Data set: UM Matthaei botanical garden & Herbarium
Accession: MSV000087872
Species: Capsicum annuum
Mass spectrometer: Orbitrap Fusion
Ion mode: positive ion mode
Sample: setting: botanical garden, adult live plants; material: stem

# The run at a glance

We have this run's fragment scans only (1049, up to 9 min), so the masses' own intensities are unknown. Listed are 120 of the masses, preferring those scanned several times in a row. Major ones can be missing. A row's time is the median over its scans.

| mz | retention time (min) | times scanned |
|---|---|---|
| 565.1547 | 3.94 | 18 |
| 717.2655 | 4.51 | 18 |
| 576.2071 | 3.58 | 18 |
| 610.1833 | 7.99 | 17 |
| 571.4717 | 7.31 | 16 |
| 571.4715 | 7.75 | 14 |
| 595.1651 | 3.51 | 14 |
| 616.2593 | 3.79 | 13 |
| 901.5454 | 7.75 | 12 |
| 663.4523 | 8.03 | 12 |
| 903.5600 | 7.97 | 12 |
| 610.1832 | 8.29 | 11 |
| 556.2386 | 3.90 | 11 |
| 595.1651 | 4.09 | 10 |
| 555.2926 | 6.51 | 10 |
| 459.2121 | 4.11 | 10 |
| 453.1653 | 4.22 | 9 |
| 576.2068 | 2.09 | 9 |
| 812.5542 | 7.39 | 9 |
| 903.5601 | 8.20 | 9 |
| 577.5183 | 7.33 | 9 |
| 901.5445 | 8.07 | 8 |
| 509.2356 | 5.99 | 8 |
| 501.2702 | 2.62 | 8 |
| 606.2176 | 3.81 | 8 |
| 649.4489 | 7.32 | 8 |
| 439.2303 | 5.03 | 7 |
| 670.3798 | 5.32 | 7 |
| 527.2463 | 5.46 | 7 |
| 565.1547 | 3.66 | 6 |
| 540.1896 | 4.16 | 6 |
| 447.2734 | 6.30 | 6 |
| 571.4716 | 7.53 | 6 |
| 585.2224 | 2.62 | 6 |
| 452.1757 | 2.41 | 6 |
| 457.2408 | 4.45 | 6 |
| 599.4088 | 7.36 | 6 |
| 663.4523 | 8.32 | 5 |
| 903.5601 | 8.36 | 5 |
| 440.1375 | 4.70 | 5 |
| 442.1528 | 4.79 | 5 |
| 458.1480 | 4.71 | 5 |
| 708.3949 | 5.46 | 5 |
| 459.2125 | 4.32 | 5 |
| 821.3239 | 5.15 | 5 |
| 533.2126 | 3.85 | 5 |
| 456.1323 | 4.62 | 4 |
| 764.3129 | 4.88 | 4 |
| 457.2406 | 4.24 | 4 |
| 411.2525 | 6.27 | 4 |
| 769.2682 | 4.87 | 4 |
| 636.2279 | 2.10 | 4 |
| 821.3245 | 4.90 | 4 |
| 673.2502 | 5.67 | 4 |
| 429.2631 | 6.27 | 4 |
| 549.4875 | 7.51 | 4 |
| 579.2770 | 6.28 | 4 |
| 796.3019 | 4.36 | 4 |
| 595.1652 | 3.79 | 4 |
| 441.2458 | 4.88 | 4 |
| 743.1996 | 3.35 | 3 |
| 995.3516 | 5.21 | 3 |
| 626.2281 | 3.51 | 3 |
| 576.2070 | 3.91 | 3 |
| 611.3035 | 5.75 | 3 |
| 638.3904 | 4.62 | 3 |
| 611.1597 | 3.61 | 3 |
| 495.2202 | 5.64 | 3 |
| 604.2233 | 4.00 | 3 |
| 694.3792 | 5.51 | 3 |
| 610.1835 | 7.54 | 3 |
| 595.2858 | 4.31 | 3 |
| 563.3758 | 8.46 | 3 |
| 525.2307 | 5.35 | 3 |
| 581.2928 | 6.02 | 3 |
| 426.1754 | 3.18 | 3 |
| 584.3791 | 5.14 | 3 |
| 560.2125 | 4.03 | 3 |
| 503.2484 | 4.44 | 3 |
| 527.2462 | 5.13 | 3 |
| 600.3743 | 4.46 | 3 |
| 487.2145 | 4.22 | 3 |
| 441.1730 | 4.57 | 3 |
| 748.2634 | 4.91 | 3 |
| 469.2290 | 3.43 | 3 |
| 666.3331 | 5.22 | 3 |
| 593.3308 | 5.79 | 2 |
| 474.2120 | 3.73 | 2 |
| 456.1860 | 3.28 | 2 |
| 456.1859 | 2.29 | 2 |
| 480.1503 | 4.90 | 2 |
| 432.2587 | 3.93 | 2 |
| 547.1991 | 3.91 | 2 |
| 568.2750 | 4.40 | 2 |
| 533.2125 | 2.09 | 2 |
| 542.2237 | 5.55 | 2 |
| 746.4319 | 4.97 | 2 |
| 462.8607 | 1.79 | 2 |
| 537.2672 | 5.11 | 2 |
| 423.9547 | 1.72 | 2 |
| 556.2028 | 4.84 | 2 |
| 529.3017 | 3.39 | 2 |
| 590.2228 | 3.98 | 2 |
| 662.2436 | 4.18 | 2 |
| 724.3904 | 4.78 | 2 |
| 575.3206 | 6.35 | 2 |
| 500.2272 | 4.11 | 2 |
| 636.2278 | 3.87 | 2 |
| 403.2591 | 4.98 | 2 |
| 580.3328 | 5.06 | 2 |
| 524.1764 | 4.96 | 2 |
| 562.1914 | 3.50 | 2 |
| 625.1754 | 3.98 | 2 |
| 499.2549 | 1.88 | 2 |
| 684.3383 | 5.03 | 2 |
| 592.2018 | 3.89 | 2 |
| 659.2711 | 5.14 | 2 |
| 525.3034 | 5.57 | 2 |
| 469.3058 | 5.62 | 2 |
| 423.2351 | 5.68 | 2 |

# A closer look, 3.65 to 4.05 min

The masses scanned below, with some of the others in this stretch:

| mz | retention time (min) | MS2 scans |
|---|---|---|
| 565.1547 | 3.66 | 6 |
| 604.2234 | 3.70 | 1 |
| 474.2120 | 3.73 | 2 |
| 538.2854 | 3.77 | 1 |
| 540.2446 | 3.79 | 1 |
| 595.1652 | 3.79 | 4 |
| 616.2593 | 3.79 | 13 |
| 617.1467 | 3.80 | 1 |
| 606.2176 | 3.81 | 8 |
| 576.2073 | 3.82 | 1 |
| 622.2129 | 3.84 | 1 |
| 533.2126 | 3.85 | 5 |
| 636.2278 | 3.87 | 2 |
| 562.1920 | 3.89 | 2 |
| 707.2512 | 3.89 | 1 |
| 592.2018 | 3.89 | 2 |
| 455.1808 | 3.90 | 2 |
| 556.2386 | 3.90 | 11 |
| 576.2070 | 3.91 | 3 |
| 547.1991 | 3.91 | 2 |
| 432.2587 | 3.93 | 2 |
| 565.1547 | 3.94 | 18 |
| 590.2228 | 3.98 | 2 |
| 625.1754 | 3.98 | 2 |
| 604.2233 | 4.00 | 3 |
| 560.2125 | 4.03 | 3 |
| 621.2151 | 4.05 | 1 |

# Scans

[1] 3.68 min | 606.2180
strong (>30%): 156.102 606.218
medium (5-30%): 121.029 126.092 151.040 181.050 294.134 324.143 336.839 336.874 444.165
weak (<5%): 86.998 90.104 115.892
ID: Best ion formula, uncertain: C29H36NO13+.
Peak formulas, by exact mass: m/z 606.218 C29H36NO13+ precursor; m/z 444.165 C23H26NO8+; m/z 324.143 C16H22NO6+; m/z 294.134 C15H20NO5+; m/z 181.050 C9H9O4+; m/z 156.102 C8H14NO2+; m/z 151.040 C8H7O3+; m/z 126.092 C7H12NO+; m/z 121.029 C7H5O2+

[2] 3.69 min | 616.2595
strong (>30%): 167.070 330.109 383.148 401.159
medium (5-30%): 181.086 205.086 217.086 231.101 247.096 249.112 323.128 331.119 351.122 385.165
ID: C28H42NO14+; most likely C28H38O14 as [M+NH4]+. No structure assigned.
Peak formulas, by exact mass: m/z 331.119 C21H17NO3+•; m/z 330.109 C18H18O6+•; m/z 323.128 C20H19O4+; m/z 249.112 C14H17O4+; m/z 247.096 C14H15O4+; m/z 231.101 C14H15O3+; m/z 217.086 C13H13O3+; m/z 205.086 C12H13O3+; m/z 181.086 C10H13O3+; m/z 167.070 C9H11O3+

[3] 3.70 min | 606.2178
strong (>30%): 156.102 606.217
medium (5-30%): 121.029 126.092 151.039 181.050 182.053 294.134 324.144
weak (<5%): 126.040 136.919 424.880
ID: Best ion formula, uncertain: C29H36NO13+.
Peak formulas, by exact mass: m/z 606.217 C29H36NO13+ precursor; m/z 324.144 C16H22NO6+; m/z 294.134 C15H20NO5+; m/z 181.050 C9H9O4+; m/z 156.102 C8H14NO2+; m/z 151.039 C8H7O3+; m/z 126.092 C7H12NO+; m/z 126.040 C2H8NO5+; m/z 121.029 C7H5O2+

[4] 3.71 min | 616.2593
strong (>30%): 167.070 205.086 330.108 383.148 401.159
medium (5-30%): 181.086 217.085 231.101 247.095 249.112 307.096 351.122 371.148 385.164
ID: C28H42NO14+; most likely C28H38O14 as [M+NH4]+. No structure assigned.

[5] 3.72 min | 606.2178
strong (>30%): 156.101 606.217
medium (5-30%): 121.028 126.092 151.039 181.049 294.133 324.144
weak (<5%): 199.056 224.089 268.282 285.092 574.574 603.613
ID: Best ion formula, uncertain: C29H36NO13+.
Peak formulas, by exact mass: m/z 606.217 C29H36NO13+ precursor; m/z 324.144 C16H22NO6+; m/z 294.133 C15H20NO5+; m/z 181.049 C9H9O4+; m/z 156.101 C8H14NO2+; m/z 151.039 C8H7O3+; m/z 126.092 C7H12NO+; m/z 121.028 C7H5O2+

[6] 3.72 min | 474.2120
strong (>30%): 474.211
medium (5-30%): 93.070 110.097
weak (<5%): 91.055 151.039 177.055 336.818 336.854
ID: Best ion formula, uncertain: C25H32NO8+. Another ion of the same compound would help confirm this.
Peak formulas, by exact mass: m/z 474.211 C25H32NO8+ precursor; m/z 177.055 C10H9O3+; m/z 151.039 C8H7O3+; m/z 110.097 C7H12N+; m/z 93.070 C7H9+; m/z 91.055 C7H7+

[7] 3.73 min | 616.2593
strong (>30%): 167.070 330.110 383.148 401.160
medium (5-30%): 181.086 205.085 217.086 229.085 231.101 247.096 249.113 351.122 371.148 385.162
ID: C28H42NO14+; most likely C28H38O14 as [M+NH4]+. No structure assigned.
Peak formulas, by exact mass: m/z 330.110 C18H18O6+•; m/z 249.113 C14H17O4+; m/z 247.096 C14H15O4+; m/z 231.101 C14H15O3+; m/z 229.085 C14H13O3+; m/z 217.086 C13H13O3+; m/z 205.085 C12H13O3+; m/z 181.086 C10H13O3+; m/z 167.070 C9H11O3+

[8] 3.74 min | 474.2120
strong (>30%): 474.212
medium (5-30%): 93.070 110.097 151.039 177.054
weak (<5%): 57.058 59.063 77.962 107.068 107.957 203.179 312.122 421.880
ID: Best ion formula, uncertain: C25H32NO8+. Another ion of the same compound would help confirm this.
Peak formulas, by exact mass: m/z 474.212 C25H32NO8+ precursor; m/z 312.122 C18H18NO4+; m/z 203.179 C15H23+; m/z 177.054 C10H9O3+; m/z 151.039 C8H7O3+; m/z 110.097 C7H12N+; m/z 93.070 C7H9+

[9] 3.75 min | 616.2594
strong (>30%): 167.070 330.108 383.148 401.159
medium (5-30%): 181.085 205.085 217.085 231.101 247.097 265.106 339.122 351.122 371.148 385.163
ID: C28H42NO14+; most likely C28H38O14 as [M+NH4]+. No structure assigned.

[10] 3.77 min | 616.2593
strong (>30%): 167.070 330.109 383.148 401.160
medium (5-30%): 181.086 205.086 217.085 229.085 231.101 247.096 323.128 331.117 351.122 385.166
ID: C28H42NO14+; most likely C28H38O14 as [M+NH4]+. No structure assigned.
Peak formulas, by exact mass: m/z 331.117 C18H19O6+; m/z 330.109 C18H18O6+•; m/z 323.128 C20H19O4+; m/z 247.096 C14H15O4+; m/z 231.101 C14H15O3+; m/z 229.085 C14H13O3+; m/z 217.085 C13H13O3+; m/z 205.086 C12H13O3+; m/z 181.086 C10H13O3+; m/z 167.070 C9H11O3+

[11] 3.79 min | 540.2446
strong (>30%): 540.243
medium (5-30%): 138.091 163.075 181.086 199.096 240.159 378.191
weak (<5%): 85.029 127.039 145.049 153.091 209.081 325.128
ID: Losses from the precursor: C6H10O5 to 378.191. Small ions: 145.049 C6H9O4+, 138.091 C8H12NO+, 127.039 C6H7O3+. Ranked ion formulas (unconfirmed): C26H38NO11+ 0.28.

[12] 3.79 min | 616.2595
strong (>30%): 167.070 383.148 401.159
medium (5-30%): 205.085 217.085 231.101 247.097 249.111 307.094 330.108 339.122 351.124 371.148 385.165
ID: C28H42NO14+; most likely C28H38O14 as [M+NH4]+. No structure assigned. Much of the strong signal is not assigned to this ion.

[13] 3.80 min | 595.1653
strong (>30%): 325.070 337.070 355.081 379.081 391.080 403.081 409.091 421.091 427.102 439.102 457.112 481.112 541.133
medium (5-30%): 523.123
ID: Vicenin 2, C27H30O15, [M+H]+, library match (level 2). SMILES O=c1cc(-c2ccc(O)cc2)oc2c(C3OC(CO)C(O)C(O)C3O)c(O)c(C3OC(CO)C(O)C(O)C3O)c(O)c12. Compound class: Flavonoids.
Peak formulas, by exact mass: m/z 541.133 C27H25O12+ loss of 3 H2O; m/z 523.123 C27H23O11+; m/z 481.112 C25H21O10+; m/z 457.112 C23H21O10+; m/z 427.102 C22H19O9+; m/z 355.081 C19H15O7+; m/z 337.070 C19H13O6+; m/z 325.070 C18H13O6+

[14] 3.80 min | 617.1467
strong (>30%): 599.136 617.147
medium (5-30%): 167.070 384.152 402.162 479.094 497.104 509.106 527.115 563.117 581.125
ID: Appears at about the same time as scan 13, and the two masses fit one molecule, C27H30O15, as [M+H]+ there and [M+Na]+ here. [M+Na]+ of C27H30O15, probably Vicenin 2, O=c1cc(-c2ccc(O)cc2)oc2c(C3OC(CO)C(O)C(O)C3O)c(O)c(C3OC(CO)C(O)C(O)C3O)c(O)c12.
Ranked candidates for C27H30O15 [M+Na]+: Vicenin 2, O=c1cc(-c2ccc(O)cc2)oc2c(C3OC(CO)C(O)C(O)C3O)c(O)c(C3OC(CO)C(O)C(O)C3O)c(O)c12, p=0.81; O=c1c(-c2ccc(O)cc2)coc2c(C3OC(CO)C(O)C(O)C3O)c(O)c(C3OC(CO)C(O)C(O)C3O)c(O)c12, p=0.04; not listed, p=0.15
Peak formulas, by exact mass: m/z 617.147 C27H30NaO15+ precursor; m/z 599.136 C27H28NaO14+ loss of H2O; m/z 527.115 C24H24NaO12+ loss of C3H6O3; m/z 497.104 C23H22NaO11+; m/z 479.094 C23H20NaO10+; m/z 167.070 C9H11O3+

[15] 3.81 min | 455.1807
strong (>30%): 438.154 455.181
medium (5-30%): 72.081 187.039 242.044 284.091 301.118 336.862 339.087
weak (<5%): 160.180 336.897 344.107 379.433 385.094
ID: C24H27N2O7+; most likely C24H26N2O7 as [M+H]+. No structure assigned.
Ranked candidates for C24H26N2O7 [M+H]+: COc1cc(C2c3c(c4ccccc4oc3=O)OC2C(=O)NCCCCN)cc(OC)c1O (in silico), p=0.20; not listed, p=0.80
Peak formulas, by exact mass: m/z 455.181 C24H27N2O7+ precursor; m/z 438.154 C24H24NO7+ loss of NH3; m/z 339.087 C19H15O6+; m/z 301.118 C16H17N2O4+; m/z 284.091 C16H14NO4+; m/z 242.044 C13H8NO4+; m/z 187.039 C11H7O3+; m/z 72.081 C4H10N+

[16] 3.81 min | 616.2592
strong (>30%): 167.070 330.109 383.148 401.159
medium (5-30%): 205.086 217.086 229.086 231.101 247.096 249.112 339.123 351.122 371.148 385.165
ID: C28H42NO14+; most likely C28H38O14 as [M+NH4]+. No structure assigned. Class: Lignan glycosides.
Peak formulas, by exact mass: m/z 330.109 C18H18O6+•; m/z 249.112 C14H17O4+; m/z 247.096 C14H15O4+; m/z 231.101 C14H15O3+; m/z 229.086 C14H13O3+; m/z 217.086 C13H13O3+; m/z 205.086 C12H13O3+; m/z 167.070 C9H11O3+

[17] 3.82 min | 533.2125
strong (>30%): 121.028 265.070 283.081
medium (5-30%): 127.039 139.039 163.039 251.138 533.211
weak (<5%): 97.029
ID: Ranked ion formulas (unconfirmed): C26H33N2O10+ 0.75. Assuming C26H33N2O10+: peaks explained: 283.081 C13H15O7+, 265.070 C13H13O6+, 251.138 C13H19N2O3+, 163.039 C9H7O3+, 139.039 C7H7O3+, 127.039 C6H7O3+, 121.028 C7H5O2+, 97.029 C5H5O2+.

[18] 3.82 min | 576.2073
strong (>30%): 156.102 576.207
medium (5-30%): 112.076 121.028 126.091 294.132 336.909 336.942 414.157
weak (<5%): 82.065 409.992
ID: Best ion formula, uncertain: C28H34NO12+.
Peak formulas, by exact mass: m/z 576.207 C28H34NO12+ precursor; m/z 156.102 C8H14NO2+; m/z 126.091 C7H12NO+; m/z 121.028 C7H5O2+; m/z 112.076 C6H10NO+; m/z 82.065 C5H8N+

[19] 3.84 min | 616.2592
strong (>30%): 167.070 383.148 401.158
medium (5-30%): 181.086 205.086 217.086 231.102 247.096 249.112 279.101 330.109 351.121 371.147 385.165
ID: C28H42NO14+; most likely C28H38O14 as [M+NH4]+. No structure assigned. Class: Lignan glycosides.
Peak formulas, by exact mass: m/z 330.109 C18H18O6+•; m/z 279.101 C18H15O3+; m/z 249.112 C14H17O4+; m/z 247.096 C14H15O4+; m/z 231.102 C14H15O3+; m/z 217.086 C13H13O3+; m/z 205.086 C12H13O3+; m/z 181.086 C10H13O3+; m/z 167.070 C9H11O3+

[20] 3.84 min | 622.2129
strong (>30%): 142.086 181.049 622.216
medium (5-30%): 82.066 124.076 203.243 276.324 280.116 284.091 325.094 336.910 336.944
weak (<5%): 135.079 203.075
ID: Small ions: 142.086 C7H12NO2+, 124.076 C7H10NO+, 82.066 C5H8N+.

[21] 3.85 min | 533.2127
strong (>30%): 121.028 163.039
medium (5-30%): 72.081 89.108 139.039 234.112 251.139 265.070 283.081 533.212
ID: Ranked ion formulas (unconfirmed): C26H33N2O10+ 0.68. Assuming C26H33N2O10+: assigned product ions: 283.081 C13H15O7+, 265.070 C13H13O6+, 251.139 C13H19N2O3+, 234.112 C13H16NO3+, 163.039 C9H7O3+, 139.039 C7H7O3+, 121.028 C7H5O2+, 89.108 C4H13N2+, 72.081 C4H10N+.

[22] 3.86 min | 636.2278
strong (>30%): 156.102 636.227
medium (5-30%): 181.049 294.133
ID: Ranked ion formulas (unconfirmed): C30H38NO14+ 0.81. Assuming C30H38NO14+: fragment formulas: 294.133 C15H20NO5+, 181.049 C9H9O4+, 156.102 C8H14NO2+.

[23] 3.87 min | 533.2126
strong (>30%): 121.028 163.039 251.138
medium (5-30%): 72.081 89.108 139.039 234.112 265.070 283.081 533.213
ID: Best ion formula, uncertain: C26H33N2O10+. Another ion of the same compound would help confirm this.
Peak formulas, by exact mass: m/z 533.213 C26H33N2O10+ precursor; m/z 283.081 C13H15O7+; m/z 265.070 C13H13O6+; m/z 251.138 C13H19N2O3+; m/z 234.112 C13H16NO3+; m/z 163.039 C9H7O3+; m/z 139.039 C7H7O3+; m/z 121.028 C7H5O2+; m/z 89.108 C4H13N2+; m/z 72.081 C4H10N+

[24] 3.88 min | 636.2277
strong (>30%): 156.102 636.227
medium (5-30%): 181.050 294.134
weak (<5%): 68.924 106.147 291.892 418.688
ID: Best ion formula, uncertain: C28H39NNaO14+. Another ion of the same compound would help confirm this.
Peak formulas, by exact mass: m/z 636.227 C28H39NNaO14+ precursor; m/z 294.134 C15H20NO5+; m/z 181.050 C9H9O4+; m/z 156.102 C8H14NO2+

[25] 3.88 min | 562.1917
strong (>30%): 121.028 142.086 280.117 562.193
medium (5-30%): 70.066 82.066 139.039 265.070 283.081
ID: Best ion formula, uncertain: C27H32NO12+.
Peak formulas, by exact mass: m/z 562.193 C27H32NO12+ precursor; m/z 283.081 C13H15O7+; m/z 280.117 C14H18NO5+; m/z 265.070 C13H13O6+; m/z 142.086 C7H12NO2+; m/z 139.039 C7H7O3+; m/z 121.028 C7H5O2+; m/z 82.066 C5H8N+; m/z 70.066 C4H8N+

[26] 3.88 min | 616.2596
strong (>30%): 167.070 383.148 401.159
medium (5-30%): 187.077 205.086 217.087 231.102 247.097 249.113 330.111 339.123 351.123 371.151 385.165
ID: C28H42NO14+; most likely C28H38O14 as [M+NH4]+. No structure assigned.

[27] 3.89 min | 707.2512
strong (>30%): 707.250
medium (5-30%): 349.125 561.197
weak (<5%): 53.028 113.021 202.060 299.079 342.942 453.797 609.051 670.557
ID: C32H44NaO16+; most likely C32H44O16 as [M+Na]+. No structure assigned.
Peak formulas, by exact mass: m/z 707.250 C32H44NaO16+ precursor; m/z 561.197 C28H33O12+; m/z 349.125 C16H22NaO7+; m/z 202.060 C10H11NaO3+•; m/z 113.021 C3H6NaO3+

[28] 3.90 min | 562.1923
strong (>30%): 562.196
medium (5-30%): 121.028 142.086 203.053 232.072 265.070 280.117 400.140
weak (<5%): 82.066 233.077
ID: Losses from the precursor: C6H10O5 to 400.140. Small ions: 142.086 C7H12NO2+, 82.066 C5H8N+.

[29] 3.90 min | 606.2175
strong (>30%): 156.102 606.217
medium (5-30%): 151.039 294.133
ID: Best ion formula, uncertain: C29H36NO13+.
Peak formulas, by exact mass: m/z 606.217 C29H36NO13+ precursor; m/z 294.133 C15H20NO5+; m/z 156.102 C8H14NO2+; m/z 151.039 C8H7O3+

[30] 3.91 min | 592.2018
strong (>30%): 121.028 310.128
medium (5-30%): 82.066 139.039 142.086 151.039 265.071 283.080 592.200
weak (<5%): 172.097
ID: Best ion formula, uncertain: C28H34NO13+.
Peak formulas, by exact mass: m/z 592.200 C28H34NO13+ precursor; m/z 310.128 C15H20NO6+; m/z 283.080 C13H15O7+; m/z 265.071 C13H13O6+; m/z 172.097 C8H14NO3+; m/z 151.039 C8H7O3+; m/z 142.086 C7H12NO2+; m/z 139.039 C7H7O3+; m/z 121.028 C7H5O2+; m/z 82.066 C5H8N+

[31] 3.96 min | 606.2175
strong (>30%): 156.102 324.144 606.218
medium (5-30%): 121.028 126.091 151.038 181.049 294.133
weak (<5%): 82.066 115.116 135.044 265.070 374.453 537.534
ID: Best ion formula, uncertain: C29H36NO13+.
Peak formulas, by exact mass: m/z 606.218 C29H36NO13+ precursor; m/z 324.144 C16H22NO6+; m/z 294.133 C15H20NO5+; m/z 265.070 C13H13O6+; m/z 181.049 C9H9O4+; m/z 156.102 C8H14NO2+; m/z 151.038 C8H7O3+; m/z 135.044 C8H7O2+; m/z 126.091 C7H12NO+; m/z 121.028 C7H5O2+; m/z 82.066 C5H8N+

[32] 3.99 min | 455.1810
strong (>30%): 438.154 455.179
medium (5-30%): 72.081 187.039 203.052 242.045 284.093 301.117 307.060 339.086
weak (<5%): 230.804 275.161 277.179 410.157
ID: C24H27N2O7+; most likely C24H26N2O7 as [M+H]+. No structure assigned.
Ranked candidates for C24H26N2O7 [M+H]+: COc1cc(C2c3c(c4ccccc4oc3=O)OC2C(=O)NCCCCN)cc(OC)c1O (in silico), p=0.20; not listed, p=0.80
Peak formulas, by exact mass: m/z 455.179 C24H27N2O7+ precursor; m/z 438.154 C24H24NO7+ loss of NH3; m/z 339.086 C19H15O6+; m/z 307.060 C18H11O5+; m/z 242.045 C13H8NO4+; m/z 187.039 C11H7O3+; m/z 72.081 C4H10N+

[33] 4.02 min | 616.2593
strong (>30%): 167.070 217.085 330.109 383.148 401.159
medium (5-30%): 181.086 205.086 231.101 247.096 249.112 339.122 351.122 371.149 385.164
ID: C28H42NO14+; most likely C28H38O14 as [M+NH4]+. No structure assigned. Class: Lignan glycosides.
Peak formulas, by exact mass: m/z 330.109 C18H18O6+•; m/z 249.112 C14H17O4+; m/z 247.096 C14H15O4+; m/z 231.101 C14H15O3+; m/z 217.085 C13H13O3+; m/z 205.086 C12H13O3+; m/z 181.086 C10H13O3+; m/z 167.070 C9H11O3+

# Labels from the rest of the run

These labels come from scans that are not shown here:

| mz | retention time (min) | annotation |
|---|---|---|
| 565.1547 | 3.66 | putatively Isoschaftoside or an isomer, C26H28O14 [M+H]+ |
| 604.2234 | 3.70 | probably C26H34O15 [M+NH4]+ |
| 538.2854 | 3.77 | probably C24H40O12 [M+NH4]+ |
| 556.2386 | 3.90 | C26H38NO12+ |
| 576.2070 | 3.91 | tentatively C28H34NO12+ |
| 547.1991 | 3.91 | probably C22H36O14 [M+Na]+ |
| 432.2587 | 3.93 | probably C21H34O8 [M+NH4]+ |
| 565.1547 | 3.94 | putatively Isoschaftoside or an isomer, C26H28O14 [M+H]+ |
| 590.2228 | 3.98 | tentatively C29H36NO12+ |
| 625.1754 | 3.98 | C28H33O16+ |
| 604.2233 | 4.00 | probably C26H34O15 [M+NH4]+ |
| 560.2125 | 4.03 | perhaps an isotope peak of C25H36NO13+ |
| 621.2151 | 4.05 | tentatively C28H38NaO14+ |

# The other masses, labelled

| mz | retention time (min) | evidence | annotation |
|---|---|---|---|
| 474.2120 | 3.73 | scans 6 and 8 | tentatively C25H32NO8+ |
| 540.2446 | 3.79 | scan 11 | unknown |
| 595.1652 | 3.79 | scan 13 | putatively Vicenin 2, C27H30O15 [M+H]+ |
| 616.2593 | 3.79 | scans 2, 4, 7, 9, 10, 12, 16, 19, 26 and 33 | probably C28H38O14 [M+NH4]+ |
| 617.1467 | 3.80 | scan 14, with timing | probably [M+Na]+ of the molecule that gives 595.1652 (putatively Vicenin 2) |
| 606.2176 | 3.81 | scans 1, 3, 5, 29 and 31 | tentatively C29H36NO13+ |
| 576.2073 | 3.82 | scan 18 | tentatively C28H34NO12+ |
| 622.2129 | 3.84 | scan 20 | unknown |
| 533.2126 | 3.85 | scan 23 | tentatively C26H33N2O10+ |
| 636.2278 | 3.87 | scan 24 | tentatively C28H39NNaO14+ |
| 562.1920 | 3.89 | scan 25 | tentatively C27H32NO12+ |
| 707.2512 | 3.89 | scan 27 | probably C32H44O16 [M+Na]+ |
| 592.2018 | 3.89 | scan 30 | tentatively C28H34NO13+ |
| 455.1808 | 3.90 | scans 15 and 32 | probably C24H26N2O7 [M+H]+ |

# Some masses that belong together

- At 3.79 min, 2 masses probably come from one molecule, putatively Vicenin 2 (C27H30O15): 595.1652 [M+H]+ and 617.1467 [M+Na]+.